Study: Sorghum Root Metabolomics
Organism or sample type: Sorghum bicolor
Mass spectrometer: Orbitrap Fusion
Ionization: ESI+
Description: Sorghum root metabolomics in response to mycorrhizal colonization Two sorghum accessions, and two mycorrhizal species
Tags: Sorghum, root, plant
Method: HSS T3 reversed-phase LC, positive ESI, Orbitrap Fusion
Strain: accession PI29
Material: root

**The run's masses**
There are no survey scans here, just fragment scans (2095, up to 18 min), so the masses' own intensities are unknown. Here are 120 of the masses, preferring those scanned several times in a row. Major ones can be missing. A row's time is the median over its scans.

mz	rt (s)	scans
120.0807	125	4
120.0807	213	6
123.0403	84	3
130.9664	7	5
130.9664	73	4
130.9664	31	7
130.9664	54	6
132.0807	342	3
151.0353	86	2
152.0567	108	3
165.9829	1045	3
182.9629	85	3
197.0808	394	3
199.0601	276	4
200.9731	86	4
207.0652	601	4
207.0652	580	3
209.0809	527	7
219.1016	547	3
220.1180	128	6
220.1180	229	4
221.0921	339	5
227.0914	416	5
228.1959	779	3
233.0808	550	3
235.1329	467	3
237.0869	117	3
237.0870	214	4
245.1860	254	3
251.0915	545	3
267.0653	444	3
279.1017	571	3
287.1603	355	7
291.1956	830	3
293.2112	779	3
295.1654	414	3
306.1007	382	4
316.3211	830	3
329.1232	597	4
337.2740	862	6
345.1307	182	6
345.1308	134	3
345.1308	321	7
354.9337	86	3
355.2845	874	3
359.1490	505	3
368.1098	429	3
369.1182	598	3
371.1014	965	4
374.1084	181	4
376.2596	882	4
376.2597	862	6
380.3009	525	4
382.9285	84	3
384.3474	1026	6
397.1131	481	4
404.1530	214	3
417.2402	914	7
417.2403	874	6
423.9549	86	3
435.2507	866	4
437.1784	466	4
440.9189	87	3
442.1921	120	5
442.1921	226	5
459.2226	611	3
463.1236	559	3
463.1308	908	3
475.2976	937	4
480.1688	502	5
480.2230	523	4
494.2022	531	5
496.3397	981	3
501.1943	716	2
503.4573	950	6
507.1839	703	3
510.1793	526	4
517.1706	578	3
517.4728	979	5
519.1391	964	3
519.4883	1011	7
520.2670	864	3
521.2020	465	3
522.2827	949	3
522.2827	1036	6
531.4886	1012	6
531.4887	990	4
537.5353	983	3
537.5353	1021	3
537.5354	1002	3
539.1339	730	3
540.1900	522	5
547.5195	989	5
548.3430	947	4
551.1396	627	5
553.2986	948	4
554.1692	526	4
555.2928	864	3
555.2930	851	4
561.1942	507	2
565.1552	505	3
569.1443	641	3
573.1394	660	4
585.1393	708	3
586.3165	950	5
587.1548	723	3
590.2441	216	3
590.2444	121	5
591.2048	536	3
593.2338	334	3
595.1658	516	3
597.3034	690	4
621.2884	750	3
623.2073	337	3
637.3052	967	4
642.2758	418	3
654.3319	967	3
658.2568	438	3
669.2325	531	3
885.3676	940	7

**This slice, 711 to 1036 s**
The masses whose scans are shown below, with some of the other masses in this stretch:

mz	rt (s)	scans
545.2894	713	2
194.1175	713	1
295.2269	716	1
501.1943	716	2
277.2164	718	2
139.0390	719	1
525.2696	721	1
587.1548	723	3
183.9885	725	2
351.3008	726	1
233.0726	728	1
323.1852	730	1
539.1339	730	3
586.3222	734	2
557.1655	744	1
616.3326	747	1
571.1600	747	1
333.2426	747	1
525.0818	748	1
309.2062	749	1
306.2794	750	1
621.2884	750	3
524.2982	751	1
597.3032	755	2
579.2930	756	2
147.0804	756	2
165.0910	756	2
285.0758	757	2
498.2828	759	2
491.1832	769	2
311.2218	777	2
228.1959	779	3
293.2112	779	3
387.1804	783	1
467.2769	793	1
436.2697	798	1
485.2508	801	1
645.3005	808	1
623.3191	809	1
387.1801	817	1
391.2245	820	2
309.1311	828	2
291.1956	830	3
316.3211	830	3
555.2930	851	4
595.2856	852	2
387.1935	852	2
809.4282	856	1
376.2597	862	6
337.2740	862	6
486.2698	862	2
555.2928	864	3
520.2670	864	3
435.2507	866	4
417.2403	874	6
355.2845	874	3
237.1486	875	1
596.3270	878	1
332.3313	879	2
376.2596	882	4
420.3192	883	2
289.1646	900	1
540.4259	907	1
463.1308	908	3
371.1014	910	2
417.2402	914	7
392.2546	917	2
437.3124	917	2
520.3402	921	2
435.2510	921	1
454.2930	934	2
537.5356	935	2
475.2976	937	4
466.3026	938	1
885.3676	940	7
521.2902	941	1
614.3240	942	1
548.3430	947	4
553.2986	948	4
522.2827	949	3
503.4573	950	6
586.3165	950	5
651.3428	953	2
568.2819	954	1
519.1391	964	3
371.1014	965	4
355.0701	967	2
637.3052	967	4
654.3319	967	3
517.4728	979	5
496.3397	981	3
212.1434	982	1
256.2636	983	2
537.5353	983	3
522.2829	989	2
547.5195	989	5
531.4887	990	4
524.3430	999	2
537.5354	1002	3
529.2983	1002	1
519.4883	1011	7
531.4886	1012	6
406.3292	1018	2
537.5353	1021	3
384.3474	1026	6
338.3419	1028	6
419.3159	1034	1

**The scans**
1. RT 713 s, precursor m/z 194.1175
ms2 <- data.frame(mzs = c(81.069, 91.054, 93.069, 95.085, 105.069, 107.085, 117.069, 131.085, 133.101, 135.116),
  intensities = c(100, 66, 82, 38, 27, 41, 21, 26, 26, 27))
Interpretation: Composition C11H16NO2+; not identified further.
Annotated peaks:
135.116: C10H15+ loss of CHNO2
133.101: C10H13+ loss of CH3NO2
131.085: C10H11+ loss of CH5NO2
117.069: C9H9+ loss of C2H7NO2
107.085: C8H11+ loss of C3H5NO2
105.069: C8H9+ loss of C3H7NO2
95.085: C7H11+ loss of C4H5NO2
93.069: C7H9+ loss of C4H7NO2
91.054: C7H7+ loss of C4H9NO2
81.069: C6H9+ loss of C5H7NO2

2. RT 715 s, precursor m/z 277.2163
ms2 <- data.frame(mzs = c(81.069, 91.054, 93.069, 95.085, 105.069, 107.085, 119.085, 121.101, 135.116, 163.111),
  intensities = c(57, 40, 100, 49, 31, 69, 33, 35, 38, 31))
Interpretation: Composition C18H29O2+; not identified further.
Annotated peaks:
163.111: C11H15O+ loss of C7H14O
135.116: C10H15+ loss of C8H14O2
121.101: C9H13+ loss of C9H16O2
119.085: C9H11+ loss of C9H18O2
107.085: C8H11+ loss of C10H18O2
105.069: C8H9+ loss of C10H20O2
95.085: C7H11+ loss of C11H18O2
93.069: C7H9+ loss of C11H20O2
91.054: C7H7+ loss of C11H22O2
81.069: C6H9+ loss of C12H20O2

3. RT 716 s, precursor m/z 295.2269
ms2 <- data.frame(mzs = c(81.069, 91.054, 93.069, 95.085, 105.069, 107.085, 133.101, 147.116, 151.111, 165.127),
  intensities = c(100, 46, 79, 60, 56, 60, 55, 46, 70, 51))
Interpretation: Composition C18H31O3+; not identified further.
Annotated peaks:
165.127: C11H17O+ loss of C7H14O2
151.111: C10H15O+ loss of C8H16O2
147.116: C11H15+ loss of C7H16O3
133.101: C10H13+ loss of C8H18O3
107.085: C8H11+ loss of C10H20O3
105.069: C8H9+ loss of C10H22O3
95.085: C7H11+
93.069: C7H9+
91.054: C7H7+
81.069: C6H9+

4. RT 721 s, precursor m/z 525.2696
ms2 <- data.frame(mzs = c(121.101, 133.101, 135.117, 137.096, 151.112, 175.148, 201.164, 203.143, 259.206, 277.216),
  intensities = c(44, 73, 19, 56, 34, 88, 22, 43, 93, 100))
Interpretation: Composition C27H41O10+; not identified further.
Annotated peaks:
203.143: C14H19O+
201.164: C15H21+
175.148: C13H19+
151.112: C10H15O+
137.096: C9H13O+
135.117: C10H15+
133.101: C10H13+
121.101: C9H13+

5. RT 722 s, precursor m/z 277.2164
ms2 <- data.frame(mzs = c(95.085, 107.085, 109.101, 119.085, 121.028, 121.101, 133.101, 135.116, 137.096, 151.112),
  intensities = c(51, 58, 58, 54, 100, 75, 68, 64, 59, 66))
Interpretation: Composition C18H29O2+; not identified further.
Annotated peaks:
151.112: C10H15O+ loss of C8H14O
137.096: C9H13O+ loss of C9H16O
135.116: C10H15+ loss of C8H14O2
133.101: C10H13+ loss of C8H16O2
121.101: C9H13+ loss of C9H16O2
121.028: C7H5O2+ loss of C11H24
119.085: C9H11+ loss of C9H18O2
109.101: C8H13+ loss of C10H16O2
107.085: C8H11+ loss of C10H18O2
95.085: C7H11+ loss of C11H18O2

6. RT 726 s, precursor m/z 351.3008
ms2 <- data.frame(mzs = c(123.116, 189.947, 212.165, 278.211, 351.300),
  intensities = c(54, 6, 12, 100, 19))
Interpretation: C21H39N2O2+; most likely C21H38N2O2 as [M+H]+. No structure assigned.
Annotated peaks:
351.300: precursor
278.211: C17H28NO2+ loss of C4H11N
212.165: C12H22NO2+ loss of C9H17N
123.116: C9H15+
Ranked candidates for C21H38N2O2 [M+H]+:
CCCCCCCCC1CC(=O)N(C2CC(C)(C)NC(C)(C)C2)C1=O, p=23%
CCC1C(=O)N(C2CC(C)(C)NC(C)(C)C2)C(=O)C1C(C)(CC)CC, p=5%
CCC(C)(C)CC1C(=O)N(C2CC(C)(C)NC(C)(C)C2)C(=O)C1(C)C, p=4%
other, p=68%

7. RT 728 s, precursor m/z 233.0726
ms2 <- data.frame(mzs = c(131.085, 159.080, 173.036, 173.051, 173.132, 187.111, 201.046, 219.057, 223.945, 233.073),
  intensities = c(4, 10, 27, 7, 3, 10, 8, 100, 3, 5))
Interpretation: Probably not a sample metabolite as such: calcium adduct ion, CaC11H15NO2+.

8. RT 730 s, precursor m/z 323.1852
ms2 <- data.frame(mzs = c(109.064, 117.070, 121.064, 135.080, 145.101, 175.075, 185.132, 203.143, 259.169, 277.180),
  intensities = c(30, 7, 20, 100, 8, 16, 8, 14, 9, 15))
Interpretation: C18H27O5+; most likely C18H26O5 as [M+H]+. No structure assigned.
Annotated peaks:
277.180: C17H25O3+ loss of CH2O2
259.169: C17H23O2+ loss of CH2O2 + H2O
203.143: C14H19O+ loss of C4H8O4
185.132: C14H17+ loss of C4H10O5
175.075: C11H11O2+ loss of C7H16O3
145.101: C11H13+ loss of C7H14O5
135.080: C9H11O+ loss of C9H16O4
121.064: C8H9O+
117.070: C9H9+
109.064: C7H9O+

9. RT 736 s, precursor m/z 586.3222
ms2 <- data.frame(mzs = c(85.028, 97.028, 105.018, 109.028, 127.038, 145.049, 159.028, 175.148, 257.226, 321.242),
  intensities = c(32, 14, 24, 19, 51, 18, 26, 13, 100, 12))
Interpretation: C29H48NO11+; most likely C29H44O11 as [M+NH4]+. No structure assigned.
Annotated peaks:
321.242: C20H33O3+
257.226: C19H29+
175.148: C13H19+
159.028: C6H7O5+
145.049: C6H9O4+
127.038: C6H7O3+
109.028: C6H5O2+
105.018: C3H5O4+
97.028: C5H5O2+
85.028: C4H5O2+

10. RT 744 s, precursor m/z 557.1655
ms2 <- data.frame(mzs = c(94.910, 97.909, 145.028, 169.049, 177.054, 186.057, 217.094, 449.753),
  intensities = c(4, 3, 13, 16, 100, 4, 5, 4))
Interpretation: Composition C28H29O12+; not identified further. Class: Cinnamic acids and derivatives.
Annotated peaks:
177.054: C10H9O3+
169.049: C8H9O4+
145.028: C9H5O2+

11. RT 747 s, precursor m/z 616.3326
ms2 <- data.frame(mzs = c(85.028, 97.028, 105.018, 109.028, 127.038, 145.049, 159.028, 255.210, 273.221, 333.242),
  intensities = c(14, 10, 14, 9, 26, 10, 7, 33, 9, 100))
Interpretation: C30H50NO12+; most likely C30H46O12 as [M+NH4]+. No structure assigned. Class: Prenol lipids.
Annotated peaks:
333.242: C21H33O3+
273.221: C19H29O+
255.210: C19H27+
159.028: C6H7O5+
145.049: C6H9O4+
127.038: C6H7O3+
109.028: C6H5O2+
105.018: C3H5O4+
97.028: C5H5O2+
85.028: C4H5O2+

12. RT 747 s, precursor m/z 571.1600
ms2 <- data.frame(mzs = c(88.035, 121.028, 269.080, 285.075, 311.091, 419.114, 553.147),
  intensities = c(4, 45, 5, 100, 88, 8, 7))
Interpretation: C32H27O10+; most likely C32H26O10 as [M+H]+. No structure assigned.
Annotated peaks:
553.147: C32H25O9+ loss of H2O
311.091: C18H15O5+
285.075: C16H13O5+
269.080: C16H13O4+
121.028: C7H5O2+

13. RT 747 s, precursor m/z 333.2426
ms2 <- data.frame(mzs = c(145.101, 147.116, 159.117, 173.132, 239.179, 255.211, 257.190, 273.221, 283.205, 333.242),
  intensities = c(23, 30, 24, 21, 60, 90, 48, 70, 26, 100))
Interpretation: Composition C21H33O3+; not identified further.
Annotated peaks:
333.242: precursor
283.205: C20H27O+
273.221: C19H29O+ loss of C2H4O2
257.190: C18H25O+ loss of C3H8O2
255.211: C19H27+ loss of C2H6O3
239.179: C18H23+
173.132: C13H17+ loss of C8H16O3
159.117: C12H15+ loss of C9H18O3
147.116: C11H15+ loss of C10H18O3
145.101: C11H13+ loss of C10H20O3

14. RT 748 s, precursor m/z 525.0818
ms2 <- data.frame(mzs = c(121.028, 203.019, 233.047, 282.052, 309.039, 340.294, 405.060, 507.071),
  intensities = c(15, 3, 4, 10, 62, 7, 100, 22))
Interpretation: C29H17O10+; most likely C29H16O10 as [M+H]+. No structure assigned.
Annotated peaks:
405.060: C22H13O8+ loss of C7H4O2
309.039: C17H9O6+
121.028: C7H5O2+
Ranked candidates for C29H16O10 [M+H]+:
Cc1cc(O)c2c(c1)C(=O)c1c(c(O)cc(O)c1-c1c(O)cc(O)c3c1C(=O)c1cccc(O)c1C3=O)C2=O (in silico), p=10%
Cc1cc(O)c2c(c1)C(=O)c1cc(O)c(-c3c(O)cc4c(c3O)C(=O)c3c(O)cccc3C4=O)c(O)c1C2=O (in silico), p=8%
other, p=82%

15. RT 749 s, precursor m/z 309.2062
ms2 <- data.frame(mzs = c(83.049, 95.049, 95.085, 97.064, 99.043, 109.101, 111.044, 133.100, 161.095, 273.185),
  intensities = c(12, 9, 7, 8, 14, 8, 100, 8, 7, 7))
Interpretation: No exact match. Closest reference: FA 18:3;O2 ([M+H-H2O]+ 293.2111), shifted by +15.9949 (+O). That gives C18H29O4+. The link is tentative.
Annotated peaks:
161.095: C11H13O+ loss of C7H16O3
133.100: C10H13+ loss of C8H16O4
111.044: C6H7O2+ loss of C12H22O2
109.101: C8H13+
99.043: C5H7O2+
97.064: C6H9O+
95.085: C7H11+
95.049: C6H7O+
83.049: C5H7O+

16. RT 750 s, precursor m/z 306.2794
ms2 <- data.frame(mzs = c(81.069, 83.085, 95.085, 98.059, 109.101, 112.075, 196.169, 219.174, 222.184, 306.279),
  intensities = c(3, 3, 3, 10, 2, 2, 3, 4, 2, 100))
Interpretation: C20H36NO+; most likely C20H35NO as [M+H]+. No structure assigned.
Annotated peaks:
306.279: precursor
222.184: C14H24NO+ loss of C6H12
219.174: C15H23O+ loss of C5H13N
196.169: C12H22NO+ loss of C8H14
112.075: C6H10NO+ loss of C14H26
109.101: C8H13+ loss of C12H23NO
98.059: C5H8NO+
95.085: C7H11+
83.085: C6H11+
81.069: C6H9+

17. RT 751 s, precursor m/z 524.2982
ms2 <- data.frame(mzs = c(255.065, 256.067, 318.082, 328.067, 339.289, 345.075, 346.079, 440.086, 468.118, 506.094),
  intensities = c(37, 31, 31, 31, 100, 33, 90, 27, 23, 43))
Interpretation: Tentative composition C24H47NO9P+.

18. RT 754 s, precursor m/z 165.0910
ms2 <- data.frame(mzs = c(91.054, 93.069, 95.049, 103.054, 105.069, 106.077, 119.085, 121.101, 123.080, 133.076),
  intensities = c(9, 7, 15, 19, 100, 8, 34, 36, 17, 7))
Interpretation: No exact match. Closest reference: 6-Methylcoumarin, Cc1ccc2oc(=O)ccc2c1 ([M+H]+ 161.0597), shifted by +4.0313 (+H4). That gives C10H12O2 ([M+H]+). Reads as four more hydrogens. Treat the relationship as a lead only.
Annotated peaks:
121.101: C9H13+ loss of CO2
119.085: C9H11+ loss of CH2O2
105.069: C8H9+ loss of C2H4O2
103.054: C8H7+ loss of C2H6O2
95.049: C6H7O+ loss of C4H6O
91.054: C7H7+ loss of C3H6O2

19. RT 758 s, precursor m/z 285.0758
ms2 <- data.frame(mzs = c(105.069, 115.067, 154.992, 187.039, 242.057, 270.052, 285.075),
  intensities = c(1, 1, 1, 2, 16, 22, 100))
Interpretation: Composition C16H13O5+; not identified further.
Annotated peaks:
285.075: precursor
270.052: C15H10O5+•
242.057: C14H10O4+•
187.039: C11H7O3+ loss of C5H6O2
105.069: C8H9+ loss of C8H4O5
Ranked candidates:
2-(3-hydroxy-4-methoxyphenyl)chromenylium-5,7-diol, COc1ccc(-c2ccc3c(O)cc(O)cc3[o+]2)cc1O as [M]+, p=13%
Obtusifolin, COc1c(O)c(C)cc2c1C(=O)c1c(O)cccc1C2=O as [M+H]+, p=8%
Genkwanin, COc1cc(O)c2c(=O)cc(-c3ccc(O)cc3)oc2c1 as [M+H]+, p=5%
other, p=74%

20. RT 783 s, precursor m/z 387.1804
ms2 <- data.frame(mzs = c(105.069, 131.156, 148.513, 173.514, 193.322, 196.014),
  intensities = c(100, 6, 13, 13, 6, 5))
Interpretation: Tentative composition C22H27O6+.
Annotated peaks:
105.069: C8H9+
Ranked candidates for C22H26O6 [M+H]+:
Cc1ccc(C2OC3COC(c4ccc(C)cc4)OC3C(C(O)CO)O2)cc1, p=48%
other, p=52%

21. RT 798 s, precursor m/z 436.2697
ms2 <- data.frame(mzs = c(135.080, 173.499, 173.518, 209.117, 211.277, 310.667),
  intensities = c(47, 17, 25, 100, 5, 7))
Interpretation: Likely CC(C)OCC(O)COc1ccc(C(C)(C)c2ccc(OCC(O)CO)cc2)cc1 (C24H34O6, [M+NH4]+). A better scan would help confirm this.
Annotated peaks:
209.117: C12H17O3+
135.080: C9H11O+
Ranked candidates for C24H34O6 [M+NH4]+:
CC(C)OCC(O)COc1ccc(C(C)(C)c2ccc(OCC(O)CO)cc2)cc1, p=73%
other, p=27%

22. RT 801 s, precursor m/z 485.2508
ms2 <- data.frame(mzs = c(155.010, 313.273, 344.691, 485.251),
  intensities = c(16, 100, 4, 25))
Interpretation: Tentative composition C21H42O10P+.
Annotated peaks:
485.251: precursor
313.273: C19H37O3+ loss of C2H5O7P
155.010: C3H8O5P+

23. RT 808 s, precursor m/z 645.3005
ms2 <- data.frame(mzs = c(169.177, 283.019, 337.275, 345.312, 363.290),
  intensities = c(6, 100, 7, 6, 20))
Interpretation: A weak lead: LPI 20:3, C29H51O12P, [M+Na]+. This ion alone may not settle the call.
Annotated peaks:
345.312: C22H42NaO+
283.019: C6H13NaO9P+

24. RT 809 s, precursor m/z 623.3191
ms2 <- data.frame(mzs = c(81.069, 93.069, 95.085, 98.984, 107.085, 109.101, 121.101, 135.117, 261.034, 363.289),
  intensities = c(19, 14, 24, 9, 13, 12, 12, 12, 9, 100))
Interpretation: Comes out with scan 23, and together they fit one molecule, C29H51O12P, as [M+Na]+ there and [M+H]+ here. So this ion is probably C29H52O12P+.
Annotated peaks:
135.117: C10H15+
121.101: C9H13+
109.101: C8H13+
107.085: C8H11+
98.984: H4O4P+
95.085: C7H11+
93.069: C7H9+
81.069: C6H9+

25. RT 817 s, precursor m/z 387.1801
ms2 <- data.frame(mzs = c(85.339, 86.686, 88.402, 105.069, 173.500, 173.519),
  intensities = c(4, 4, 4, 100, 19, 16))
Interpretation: C22H27O6+; most likely C22H26O6 as [M+H]+. No structure assigned. A better scan would help confirm this.
Annotated peaks:
105.069: C8H9+
Ranked candidates for C22H26O6 [M+H]+:
Cc1ccc(C2OC3COC(c4ccc(C)cc4)OC3C(C(O)CO)O2)cc1, p=39%
other, p=61%

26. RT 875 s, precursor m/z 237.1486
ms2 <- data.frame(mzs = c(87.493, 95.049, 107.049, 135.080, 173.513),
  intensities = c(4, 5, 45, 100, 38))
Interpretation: C14H21O3+; most likely C14H20O3 as [M+H]+. No structure assigned.
Annotated peaks:
135.080: C9H11O+ loss of C5H10O2
107.049: C7H7O+ loss of C7H14O2
95.049: C6H7O+ loss of C8H14O2

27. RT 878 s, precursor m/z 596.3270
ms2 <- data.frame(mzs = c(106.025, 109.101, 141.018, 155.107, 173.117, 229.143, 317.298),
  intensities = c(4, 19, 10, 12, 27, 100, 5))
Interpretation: Tentative composition C27H50NO13+.
Annotated peaks:
229.143: C12H21O4+
173.117: C9H17O3+
155.107: C9H15O2+
141.018: C6H5O4+
109.101: C8H13+

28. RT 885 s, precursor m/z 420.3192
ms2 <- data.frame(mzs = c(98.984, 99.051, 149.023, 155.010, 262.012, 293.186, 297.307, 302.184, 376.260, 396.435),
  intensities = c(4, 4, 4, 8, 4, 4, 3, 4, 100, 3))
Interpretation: Tentative composition C26H43O4+. What was isolated is the M+1 isotope of that ion.

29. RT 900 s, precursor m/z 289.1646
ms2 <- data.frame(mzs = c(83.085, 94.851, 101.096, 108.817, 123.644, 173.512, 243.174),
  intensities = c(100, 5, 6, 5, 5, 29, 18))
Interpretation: Composition C14H25O6+; not identified further.
Annotated peaks:
101.096: C6H13O+ loss of C8H12O5
83.085: C6H11+
Ranked candidates for C14H24O6 [M+H]+:
1,3,10,12-tetraoxacyclooctadecane-2,11-dione, O=C1OCCCCCCOC(=O)OCCCCCCO1, p=27%
other, p=73%

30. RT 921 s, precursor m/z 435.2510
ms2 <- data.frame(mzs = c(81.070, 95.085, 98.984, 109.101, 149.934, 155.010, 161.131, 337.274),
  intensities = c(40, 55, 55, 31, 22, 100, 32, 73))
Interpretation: A weak lead: LPA 18:2, C21H39O7P, [M+H]+.
Annotated peaks:
161.131: C12H17+
155.010: C3H8O5P+
109.101: C8H13+
98.984: H4O4P+
95.085: C7H11+
81.070: C6H9+

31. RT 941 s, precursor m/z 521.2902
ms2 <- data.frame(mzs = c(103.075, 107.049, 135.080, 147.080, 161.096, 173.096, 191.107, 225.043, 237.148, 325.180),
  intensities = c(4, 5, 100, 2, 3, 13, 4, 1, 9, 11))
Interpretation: Tentative composition C32H41O6+.
Annotated peaks:
237.148: C14H21O3+
173.096: C12H13O+
135.080: C9H11O+
107.049: C7H7O+

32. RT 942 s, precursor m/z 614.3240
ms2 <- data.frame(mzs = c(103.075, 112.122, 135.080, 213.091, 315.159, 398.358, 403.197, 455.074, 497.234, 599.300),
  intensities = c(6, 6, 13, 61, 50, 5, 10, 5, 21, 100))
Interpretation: Fragments with one fitting formula: 135.080 C9H11O+, 103.075 C5H11O2+.

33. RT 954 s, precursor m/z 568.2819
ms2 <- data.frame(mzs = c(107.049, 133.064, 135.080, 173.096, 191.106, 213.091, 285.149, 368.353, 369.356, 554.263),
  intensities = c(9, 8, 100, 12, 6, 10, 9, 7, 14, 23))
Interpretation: Fragments with one fitting formula: 135.080 C9H11O+, 107.049 C7H7O+.

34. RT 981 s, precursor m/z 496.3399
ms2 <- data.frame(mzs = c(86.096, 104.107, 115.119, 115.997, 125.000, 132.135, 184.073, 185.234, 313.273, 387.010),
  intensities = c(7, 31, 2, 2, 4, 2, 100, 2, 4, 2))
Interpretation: [M+H]+ of LPC 16:0, C24H50NO7P (rule-based lipid annotation).
Annotated peaks:
184.073: C5H15NO4P+
104.107: C5H14NO+
86.096: C5H12N+

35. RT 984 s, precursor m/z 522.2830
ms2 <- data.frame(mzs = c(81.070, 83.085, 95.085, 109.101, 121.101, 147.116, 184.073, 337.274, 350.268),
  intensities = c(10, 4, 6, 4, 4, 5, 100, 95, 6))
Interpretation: C24H45NO9P+; most likely C24H44NO9P as [M+H]+. No structure assigned. Class: Glycerophospholipids.
Annotated peaks:
350.268: C21H36NO3+ loss of C3H9O6P
184.073: C5H15NO4P+
147.116: C11H15+
121.101: C9H13+
109.101: C8H13+
95.085: C7H11+
83.085: C6H11+
81.070: C6H9+

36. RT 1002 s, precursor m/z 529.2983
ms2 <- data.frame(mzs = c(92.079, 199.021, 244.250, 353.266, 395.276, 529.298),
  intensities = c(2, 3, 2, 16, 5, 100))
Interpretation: C25H46NaO10+; most likely C25H46O10 as [M+Na]+. No structure assigned.
Annotated peaks:
529.298: precursor
395.276: C21H40NaO5+ loss of C4H6O5
353.266: C19H38NaO4+ loss of C6H8O6
199.021: C6H8NaO6+

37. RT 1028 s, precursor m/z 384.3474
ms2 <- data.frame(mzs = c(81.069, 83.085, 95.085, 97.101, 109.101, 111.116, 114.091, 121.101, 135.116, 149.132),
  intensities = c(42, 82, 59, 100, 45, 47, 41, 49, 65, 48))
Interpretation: C23H46NO3+; most likely C23H45NO3 as [M+H]+. No structure assigned. Class: Fatty Acyls.
Annotated peaks:
149.132: C11H17+
135.116: C10H15+
121.101: C9H13+
114.091: C6H12NO+
111.116: C8H15+
109.101: C8H13+
97.101: C7H13+
95.085: C7H11+
83.085: C6H11+
81.069: C6H9+
Ranked candidates for C23H45NO3 [M+H]+:
23-amino-23-oxotricosanoic acid, NC(=O)CCCCCCCCCCCCCCCCCCCCCC(=O)O, p=13%
other, p=87%

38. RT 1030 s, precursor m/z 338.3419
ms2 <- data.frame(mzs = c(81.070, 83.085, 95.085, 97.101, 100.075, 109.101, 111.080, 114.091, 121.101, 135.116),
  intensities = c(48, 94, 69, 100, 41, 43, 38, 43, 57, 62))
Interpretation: Composition C22H44NO+; not identified further. Class: Fatty Acyls.
Annotated peaks:
135.116: C10H15+
121.101: C9H13+
114.091: C6H12NO+
111.080: C7H11O+
109.101: C8H13+
100.075: C5H10NO+
97.101: C7H13+
95.085: C7H11+
83.085: C6H11+
81.070: C6H9+

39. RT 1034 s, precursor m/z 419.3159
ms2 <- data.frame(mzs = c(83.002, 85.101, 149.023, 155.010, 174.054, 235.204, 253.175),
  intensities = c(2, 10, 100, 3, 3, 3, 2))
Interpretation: C26H43O4+; most likely C26H42O4 as [M+H]+. No structure assigned. Class: Benzene and substituted derivatives.
Annotated peaks:
149.023: C8H5O3+
85.101: C6H13+

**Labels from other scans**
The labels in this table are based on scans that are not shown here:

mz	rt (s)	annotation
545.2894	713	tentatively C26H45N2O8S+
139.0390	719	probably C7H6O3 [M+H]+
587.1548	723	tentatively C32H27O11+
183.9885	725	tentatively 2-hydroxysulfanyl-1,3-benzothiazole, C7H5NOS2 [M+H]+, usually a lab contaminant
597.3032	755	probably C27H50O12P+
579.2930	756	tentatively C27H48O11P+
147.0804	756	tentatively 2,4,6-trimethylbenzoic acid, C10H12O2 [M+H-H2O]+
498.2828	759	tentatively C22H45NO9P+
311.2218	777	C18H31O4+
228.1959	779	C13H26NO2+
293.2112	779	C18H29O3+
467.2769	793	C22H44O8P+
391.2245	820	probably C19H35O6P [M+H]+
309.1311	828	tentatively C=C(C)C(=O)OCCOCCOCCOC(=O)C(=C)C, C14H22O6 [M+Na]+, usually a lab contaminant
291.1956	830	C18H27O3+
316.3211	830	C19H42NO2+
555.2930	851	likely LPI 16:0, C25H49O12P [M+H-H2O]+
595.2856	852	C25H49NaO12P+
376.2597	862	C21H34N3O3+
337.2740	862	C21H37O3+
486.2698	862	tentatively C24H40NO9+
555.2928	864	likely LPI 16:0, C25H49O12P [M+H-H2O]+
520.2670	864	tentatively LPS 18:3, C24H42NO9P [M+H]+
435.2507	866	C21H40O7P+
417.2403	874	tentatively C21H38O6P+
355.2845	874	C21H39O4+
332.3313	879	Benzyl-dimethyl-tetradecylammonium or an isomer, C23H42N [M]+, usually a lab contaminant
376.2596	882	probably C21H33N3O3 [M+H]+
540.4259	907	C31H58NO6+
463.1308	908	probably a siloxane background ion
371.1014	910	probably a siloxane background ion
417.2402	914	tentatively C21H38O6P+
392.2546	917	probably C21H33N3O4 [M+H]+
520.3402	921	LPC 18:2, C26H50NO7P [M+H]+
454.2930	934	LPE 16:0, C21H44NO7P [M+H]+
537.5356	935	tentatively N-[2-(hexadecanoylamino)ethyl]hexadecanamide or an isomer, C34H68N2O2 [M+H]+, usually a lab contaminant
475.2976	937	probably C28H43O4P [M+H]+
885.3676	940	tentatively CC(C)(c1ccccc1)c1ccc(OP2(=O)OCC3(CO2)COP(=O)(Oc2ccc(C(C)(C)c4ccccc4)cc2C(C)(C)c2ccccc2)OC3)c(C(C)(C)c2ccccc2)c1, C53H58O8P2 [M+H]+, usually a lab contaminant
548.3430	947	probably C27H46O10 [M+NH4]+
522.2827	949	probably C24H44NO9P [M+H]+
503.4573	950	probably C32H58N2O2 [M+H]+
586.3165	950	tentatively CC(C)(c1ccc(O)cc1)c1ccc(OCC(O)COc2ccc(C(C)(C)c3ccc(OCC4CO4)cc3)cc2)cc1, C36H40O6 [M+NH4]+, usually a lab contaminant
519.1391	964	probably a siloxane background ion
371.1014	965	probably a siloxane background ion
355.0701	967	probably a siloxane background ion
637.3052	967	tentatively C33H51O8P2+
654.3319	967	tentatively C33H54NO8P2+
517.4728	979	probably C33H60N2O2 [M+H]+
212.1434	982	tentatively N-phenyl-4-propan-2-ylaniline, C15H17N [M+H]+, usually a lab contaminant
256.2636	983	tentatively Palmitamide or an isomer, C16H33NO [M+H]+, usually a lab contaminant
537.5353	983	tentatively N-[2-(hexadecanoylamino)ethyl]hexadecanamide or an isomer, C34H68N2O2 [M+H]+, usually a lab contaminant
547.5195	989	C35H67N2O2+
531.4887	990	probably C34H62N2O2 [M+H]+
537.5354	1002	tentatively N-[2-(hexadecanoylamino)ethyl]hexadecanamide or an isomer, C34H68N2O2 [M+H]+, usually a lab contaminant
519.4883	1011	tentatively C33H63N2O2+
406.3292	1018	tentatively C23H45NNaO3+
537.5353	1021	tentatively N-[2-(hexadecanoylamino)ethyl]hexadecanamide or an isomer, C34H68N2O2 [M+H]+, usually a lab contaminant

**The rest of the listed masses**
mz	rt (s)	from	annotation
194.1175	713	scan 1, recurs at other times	C11H16NO2+ (perhaps background, or a peak's tail)
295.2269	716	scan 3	C18H31O3+
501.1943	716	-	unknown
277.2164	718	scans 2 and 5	C18H29O2+
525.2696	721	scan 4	C27H41O10+
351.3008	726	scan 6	probably C21H38N2O2 [M+H]+
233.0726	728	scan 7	probably a calcium adduct ion
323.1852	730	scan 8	probably C18H26O5 [M+H]+
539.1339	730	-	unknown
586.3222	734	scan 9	probably C29H44O11 [M+NH4]+
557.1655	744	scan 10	C28H29O12+
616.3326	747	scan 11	probably C30H46O12 [M+NH4]+
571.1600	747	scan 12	probably C32H26O10 [M+H]+
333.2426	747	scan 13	C21H33O3+
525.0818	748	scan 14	probably C29H16O10 [M+H]+
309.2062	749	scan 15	C18H29O4+
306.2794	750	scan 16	probably C20H35NO [M+H]+
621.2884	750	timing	probably [M+Na]+ of the molecule that gives 616.3326 (C30H46O12)
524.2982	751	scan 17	tentatively C24H47NO9P+
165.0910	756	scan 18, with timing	probably [M+H]+ of the molecule that gives 147.0804 (tentatively 2,4,6-trimethylbenzoic acid)
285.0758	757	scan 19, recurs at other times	C16H13O5+ (perhaps background, or a peak's tail)
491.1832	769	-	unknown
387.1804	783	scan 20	tentatively C22H27O6+
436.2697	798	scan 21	likely CC(C)OCC(O)COc1ccc(C(C)(C)c2ccc(OCC(O)CO)cc2)cc1, C24H34O6 [M+NH4]+, usually a lab contaminant
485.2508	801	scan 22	tentatively C21H42O10P+
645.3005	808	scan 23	tentatively LPI 20:3, C29H51O12P [M+Na]+
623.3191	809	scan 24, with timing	probably [M+H]+ of the molecule that gives 645.3005 (tentatively LPI 20:3)
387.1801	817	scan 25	probably C22H26O6 [M+H]+
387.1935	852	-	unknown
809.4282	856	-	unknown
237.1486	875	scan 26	probably C14H20O3 [M+H]+
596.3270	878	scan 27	tentatively C27H50NO13+
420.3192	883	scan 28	perhaps an isotope peak of C26H43O4+
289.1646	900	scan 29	C14H25O6+
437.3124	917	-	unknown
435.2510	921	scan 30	tentatively LPA 18:2, C21H39O7P [M+H]+
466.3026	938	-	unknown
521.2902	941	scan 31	tentatively C32H41O6+
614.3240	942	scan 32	unknown
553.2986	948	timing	probably [M+Na]+ of the molecule that gives 548.3430 (C27H46O10)
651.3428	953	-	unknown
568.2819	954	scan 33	unknown
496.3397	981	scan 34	LPC 16:0, C24H50NO7P [M+H]+
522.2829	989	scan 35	probably C24H44NO9P [M+H]+
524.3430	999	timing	probably [M+NH4]+ of the molecule that gives 529.2983 (C25H46O10)
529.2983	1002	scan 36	probably C25H46O10 [M+Na]+
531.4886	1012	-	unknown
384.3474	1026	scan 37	probably C23H45NO3 [M+H]+
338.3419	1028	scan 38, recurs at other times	C22H44NO+ (perhaps background, or a peak's tail)
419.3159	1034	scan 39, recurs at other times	probably C26H42O4 [M+H]+ (perhaps background, or a peak's tail)

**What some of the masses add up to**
- At 747 s, 2 masses probably come from one molecule, C30H46O12: 616.3326 [M+NH4]+ and 621.2884 [M+Na]+.
- At 756 s, 2 masses probably come from one molecule, tentatively 2,4,6-trimethylbenzoic acid (C10H12O2): 147.0804 [M+H-H2O]+ and 165.0910 [M+H]+.
- At 808 s, 2 masses probably come from one molecule, tentatively LPI 20:3 (C29H51O12P): 645.3005 [M+Na]+ and 623.3191 [M+H]+.
- At 947 s, 2 masses probably come from one molecule, C27H46O10: 548.3430 [M+NH4]+ and 553.2986 [M+Na]+.
- At 1002 s, 2 masses probably come from one molecule, C25H46O10: 529.2983 [M+Na]+ and 524.3430 [M+NH4]+.